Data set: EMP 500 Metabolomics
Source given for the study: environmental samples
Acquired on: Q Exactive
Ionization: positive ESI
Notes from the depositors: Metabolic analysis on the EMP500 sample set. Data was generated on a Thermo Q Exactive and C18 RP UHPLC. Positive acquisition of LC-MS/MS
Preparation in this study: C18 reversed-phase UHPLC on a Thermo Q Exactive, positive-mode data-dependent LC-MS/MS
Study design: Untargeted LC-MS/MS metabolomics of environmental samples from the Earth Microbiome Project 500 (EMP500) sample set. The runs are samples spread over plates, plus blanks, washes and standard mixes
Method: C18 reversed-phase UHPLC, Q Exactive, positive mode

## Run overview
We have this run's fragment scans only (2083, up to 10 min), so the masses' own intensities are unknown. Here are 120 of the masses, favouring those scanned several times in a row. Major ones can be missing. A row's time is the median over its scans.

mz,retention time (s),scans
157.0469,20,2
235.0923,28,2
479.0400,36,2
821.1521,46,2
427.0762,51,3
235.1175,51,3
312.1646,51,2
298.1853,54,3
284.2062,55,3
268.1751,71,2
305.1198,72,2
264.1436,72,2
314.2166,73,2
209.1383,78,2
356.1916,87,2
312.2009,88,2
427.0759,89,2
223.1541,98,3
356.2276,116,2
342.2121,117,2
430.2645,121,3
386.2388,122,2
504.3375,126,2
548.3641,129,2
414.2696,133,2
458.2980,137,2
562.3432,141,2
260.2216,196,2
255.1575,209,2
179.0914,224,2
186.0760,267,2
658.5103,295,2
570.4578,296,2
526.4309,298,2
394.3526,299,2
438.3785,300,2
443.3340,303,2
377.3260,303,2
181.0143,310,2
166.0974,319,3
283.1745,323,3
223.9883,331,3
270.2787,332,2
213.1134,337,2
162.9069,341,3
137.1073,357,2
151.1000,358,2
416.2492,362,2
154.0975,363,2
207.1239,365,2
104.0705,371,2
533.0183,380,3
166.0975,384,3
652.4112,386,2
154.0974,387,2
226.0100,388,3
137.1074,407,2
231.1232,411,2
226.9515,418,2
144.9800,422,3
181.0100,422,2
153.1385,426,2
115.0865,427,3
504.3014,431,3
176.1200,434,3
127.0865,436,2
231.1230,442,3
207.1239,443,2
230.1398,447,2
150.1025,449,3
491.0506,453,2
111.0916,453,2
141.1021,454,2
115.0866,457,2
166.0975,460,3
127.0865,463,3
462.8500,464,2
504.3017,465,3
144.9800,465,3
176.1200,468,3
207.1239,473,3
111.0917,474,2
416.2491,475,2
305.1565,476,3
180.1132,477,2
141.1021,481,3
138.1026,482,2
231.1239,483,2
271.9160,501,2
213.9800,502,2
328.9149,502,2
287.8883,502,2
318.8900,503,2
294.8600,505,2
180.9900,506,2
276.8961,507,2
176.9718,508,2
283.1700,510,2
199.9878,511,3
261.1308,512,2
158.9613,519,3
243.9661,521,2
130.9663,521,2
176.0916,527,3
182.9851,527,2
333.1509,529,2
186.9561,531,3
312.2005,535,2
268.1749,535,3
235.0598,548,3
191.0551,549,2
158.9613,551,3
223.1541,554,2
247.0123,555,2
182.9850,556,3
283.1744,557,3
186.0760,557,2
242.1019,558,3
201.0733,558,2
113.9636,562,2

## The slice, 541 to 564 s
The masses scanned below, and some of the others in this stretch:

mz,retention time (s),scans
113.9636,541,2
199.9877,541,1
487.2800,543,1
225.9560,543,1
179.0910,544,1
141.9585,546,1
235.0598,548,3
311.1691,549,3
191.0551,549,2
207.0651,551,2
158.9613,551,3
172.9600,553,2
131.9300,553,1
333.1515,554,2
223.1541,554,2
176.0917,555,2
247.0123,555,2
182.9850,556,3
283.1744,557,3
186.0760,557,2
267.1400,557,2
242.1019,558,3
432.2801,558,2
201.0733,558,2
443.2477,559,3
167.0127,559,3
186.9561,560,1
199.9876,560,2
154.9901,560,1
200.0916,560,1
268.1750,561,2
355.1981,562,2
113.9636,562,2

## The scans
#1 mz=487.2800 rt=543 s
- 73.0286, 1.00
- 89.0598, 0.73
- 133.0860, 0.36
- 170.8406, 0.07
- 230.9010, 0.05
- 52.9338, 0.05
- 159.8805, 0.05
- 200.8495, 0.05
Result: By mass alone: 89.0598 C4H9O2+, 73.0286 C3H5O2+. Commonly read as 89.0598 (polyethylene glycol unit), though other structures fit.

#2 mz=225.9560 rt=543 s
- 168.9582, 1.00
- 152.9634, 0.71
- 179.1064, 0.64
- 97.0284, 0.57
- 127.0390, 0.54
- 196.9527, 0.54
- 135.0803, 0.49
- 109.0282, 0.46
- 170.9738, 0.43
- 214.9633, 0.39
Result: Likely inorganic or metal-containing ion. A better scan would help confirm this.

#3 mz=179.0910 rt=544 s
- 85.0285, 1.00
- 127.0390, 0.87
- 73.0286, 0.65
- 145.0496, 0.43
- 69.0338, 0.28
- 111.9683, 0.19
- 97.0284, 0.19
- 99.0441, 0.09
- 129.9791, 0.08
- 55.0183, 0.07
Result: Likely formula C7H14O5 ([M+H]+, ion C7H15O5+).
Possible structures for C7H14O5 [M+H]+ (probability):
- 2-ethoxyoxane-3,4,5-triol, CCOC1OCC(O)C(O)C1O (0.09)
- 5,6-dimethoxyoxane-3,4-diol, COC1OCC(O)C(O)C1OC (0.04)
- not listed (0.87)
Annotated peaks:
- 145.0496 C6H9O4+
- 127.0390 C6H7O3+
- 99.0441 C5H7O2+
- 97.0284 C5H5O2+
- 85.0285 C4H5O2+
- 73.0286 C3H5O2+
- 69.0338 C4H5O+
- 55.0183 C3H3O+

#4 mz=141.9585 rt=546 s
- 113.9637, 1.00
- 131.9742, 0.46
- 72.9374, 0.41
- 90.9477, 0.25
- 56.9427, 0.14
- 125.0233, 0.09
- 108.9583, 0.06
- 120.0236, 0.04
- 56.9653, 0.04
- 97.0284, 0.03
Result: Likely inorganic or metal-containing ion.

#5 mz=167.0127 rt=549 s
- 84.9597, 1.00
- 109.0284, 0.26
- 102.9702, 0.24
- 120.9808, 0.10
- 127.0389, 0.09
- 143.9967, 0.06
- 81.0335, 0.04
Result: Probably not a sample metabolite as such: calcium adduct ion, CaC5H7N2O2+.

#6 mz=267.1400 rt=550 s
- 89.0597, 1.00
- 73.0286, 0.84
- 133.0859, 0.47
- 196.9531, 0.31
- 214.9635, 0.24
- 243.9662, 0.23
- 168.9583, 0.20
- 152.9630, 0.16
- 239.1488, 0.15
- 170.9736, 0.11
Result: By mass alone: 89.0597 C4H9O2+, 73.0286 C3H5O2+. Commonly read as 89.0597 (polyethylene glycol unit), though other structures fit.

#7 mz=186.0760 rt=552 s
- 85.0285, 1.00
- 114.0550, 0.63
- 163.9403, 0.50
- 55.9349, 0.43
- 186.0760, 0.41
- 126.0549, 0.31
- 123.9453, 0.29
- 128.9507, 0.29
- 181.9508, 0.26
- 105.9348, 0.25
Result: The ion is C8H12NO4+. A better scan would help confirm this. Much of the strong signal is not assigned to this ion.

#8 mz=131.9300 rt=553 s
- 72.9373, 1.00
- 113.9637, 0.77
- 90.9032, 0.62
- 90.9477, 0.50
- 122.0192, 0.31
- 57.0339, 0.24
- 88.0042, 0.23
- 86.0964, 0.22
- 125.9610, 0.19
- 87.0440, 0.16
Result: Likely inorganic or metal-containing ion.

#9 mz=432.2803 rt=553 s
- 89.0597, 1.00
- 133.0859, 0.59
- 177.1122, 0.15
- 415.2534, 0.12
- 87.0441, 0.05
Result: Likely Nonaethylene glycol, OCCOCCOCCOCCOCCOCCOCCOCCOCCO (C18H38O10, [M+NH4]+). Likely class: Organooxygen compounds.
Possible structures for C18H38O10 [M+NH4]+ (probability):
- Nonaethylene glycol, OCCOCCOCCOCCOCCOCCOCCOCCOCCO (0.88)
- not listed (0.12)
Annotated peaks:
- 415.2534 C18H39O10+ loss of NH3
- 177.1122 C8H17O4+ (*CCOCCOCCOCCO)
- 89.0597 C4H9O2+ (*CCOCCO)
- 87.0441 C4H7O2+

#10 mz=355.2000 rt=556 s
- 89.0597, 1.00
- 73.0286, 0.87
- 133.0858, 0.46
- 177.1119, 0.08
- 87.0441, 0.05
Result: By mass alone: 89.0597 C4H9O2+, 87.0441 C4H7O2+, 73.0286 C3H5O2+. Commonly read as 89.0597 (polyethylene glycol unit), though other structures fit.

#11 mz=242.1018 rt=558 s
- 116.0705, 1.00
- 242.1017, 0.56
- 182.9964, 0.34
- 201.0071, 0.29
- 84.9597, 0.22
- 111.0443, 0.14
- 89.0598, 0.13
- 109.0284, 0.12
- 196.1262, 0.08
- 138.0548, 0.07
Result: Tentative composition C11H16NO5+.
Annotated peaks:
- 242.1017 C11H16NO5+ (precursor)
- 138.0548 C7H8NO2+
- 116.0705 C5H10NO2+
- 111.0443 C6H7O2+
- 109.0284 C6H5O2+
- 89.0598 C4H9O2+

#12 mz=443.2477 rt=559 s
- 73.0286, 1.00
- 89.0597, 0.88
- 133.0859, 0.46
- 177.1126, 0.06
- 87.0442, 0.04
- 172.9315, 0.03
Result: Likely formula C19H38O11 ([M+H]+, ion C19H39O11+).
Possible structures for C19H38O11 [M+H]+ (probability):
- O=COCCOCCOCCOCCOCCOCCOCCOCCOCCO (in silico) (0.17)
- O=C(O)CCOCCOCCOCCOCCOCCOCCOCCOCCO (0.05)
- not listed (0.78)
Annotated peaks:
- 177.1126 C8H17O4+
- 89.0597 C4H9O2+
- 87.0442 C4H7O2+
- 73.0286 C3H5O2+

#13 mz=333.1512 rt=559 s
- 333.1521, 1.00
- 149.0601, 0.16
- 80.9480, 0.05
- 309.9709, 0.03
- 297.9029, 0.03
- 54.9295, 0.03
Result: [M+Na]+ of C13H26O8; best candidate, uncertain: O=COCCOCCOCCOCCOCCOCCO. Another ion of the same compound would help confirm this.
Annotated peaks:
- 333.1521 C13H26NaO8+ (precursor)
- 149.0601 C9H9O2+

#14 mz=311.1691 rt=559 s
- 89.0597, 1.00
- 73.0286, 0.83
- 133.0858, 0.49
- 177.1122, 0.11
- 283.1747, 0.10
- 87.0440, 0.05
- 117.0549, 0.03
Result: Tentatively O=COCCOCCOCCOCCOCCOCCO or a related isomer (C13H26O8, [M+H]+).
Possible structures for C13H26O8 [M+H]+ (probability):
- O=COCCOCCOCCOCCOCCOCCO (0.41)
- O=C(O)CCOCCOCCOCCOCCOCCO (0.03)
- not listed (0.56)
Annotated peaks:
- 283.1747 C12H27O7+ loss of CO
- 177.1122 C8H17O4+
- 89.0597 C4H9O2+
- 87.0440 C4H7O2+
- 73.0286 C3H5O2+

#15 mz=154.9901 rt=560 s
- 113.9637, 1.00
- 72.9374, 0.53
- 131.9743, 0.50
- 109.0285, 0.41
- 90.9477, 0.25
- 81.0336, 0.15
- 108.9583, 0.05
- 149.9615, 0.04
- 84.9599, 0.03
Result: Likely inorganic or metal-containing ion.

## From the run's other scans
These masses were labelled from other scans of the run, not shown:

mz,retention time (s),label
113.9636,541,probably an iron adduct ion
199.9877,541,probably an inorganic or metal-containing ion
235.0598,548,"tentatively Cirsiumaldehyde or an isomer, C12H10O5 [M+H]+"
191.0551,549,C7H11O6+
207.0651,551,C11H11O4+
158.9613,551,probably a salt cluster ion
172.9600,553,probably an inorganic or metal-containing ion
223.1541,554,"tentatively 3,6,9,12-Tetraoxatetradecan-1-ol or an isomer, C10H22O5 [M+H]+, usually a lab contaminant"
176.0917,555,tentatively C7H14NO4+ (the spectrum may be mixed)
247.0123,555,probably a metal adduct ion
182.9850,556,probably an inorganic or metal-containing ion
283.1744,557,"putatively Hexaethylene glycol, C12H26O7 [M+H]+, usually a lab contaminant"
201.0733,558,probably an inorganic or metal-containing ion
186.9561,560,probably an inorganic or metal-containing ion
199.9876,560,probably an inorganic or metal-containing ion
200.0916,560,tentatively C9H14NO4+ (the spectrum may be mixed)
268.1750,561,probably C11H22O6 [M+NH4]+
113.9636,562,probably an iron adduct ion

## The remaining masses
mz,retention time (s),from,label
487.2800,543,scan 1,unlabelled
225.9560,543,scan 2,probably an inorganic or metal-containing ion
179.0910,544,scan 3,probably C7H14O5 [M+H]+
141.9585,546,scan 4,probably an inorganic or metal-containing ion
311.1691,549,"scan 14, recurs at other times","tentatively O=COCCOCCOCCOCCOCCOCCO or an isomer, C13H26O8 [M+H]+, usually a lab contaminant (perhaps background, or a peak's tail)"
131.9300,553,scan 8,probably an inorganic or metal-containing ion
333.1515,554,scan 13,"tentatively O=COCCOCCOCCOCCOCCOCCO, C13H26O8 [M+Na]+, usually a lab contaminant"
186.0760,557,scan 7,probably C8H12NO4+ (the spectrum may be mixed)
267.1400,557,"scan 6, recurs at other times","unlabelled (perhaps background, or a peak's tail)"
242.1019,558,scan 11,tentatively C11H16NO5+
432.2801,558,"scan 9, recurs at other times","likely Nonaethylene glycol, C18H38O10 [M+NH4]+, usually a lab contaminant (perhaps background, or a peak's tail)"
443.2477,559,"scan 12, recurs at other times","probably C19H38O11 [M+H]+ (perhaps background, or a peak's tail)"
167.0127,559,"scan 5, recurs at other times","probably a calcium adduct ion (perhaps background, or a peak's tail)"
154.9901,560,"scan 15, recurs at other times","probably an inorganic or metal-containing ion (perhaps background, or a peak's tail)"
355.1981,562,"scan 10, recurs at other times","unlabelled (perhaps background, or a peak's tail)"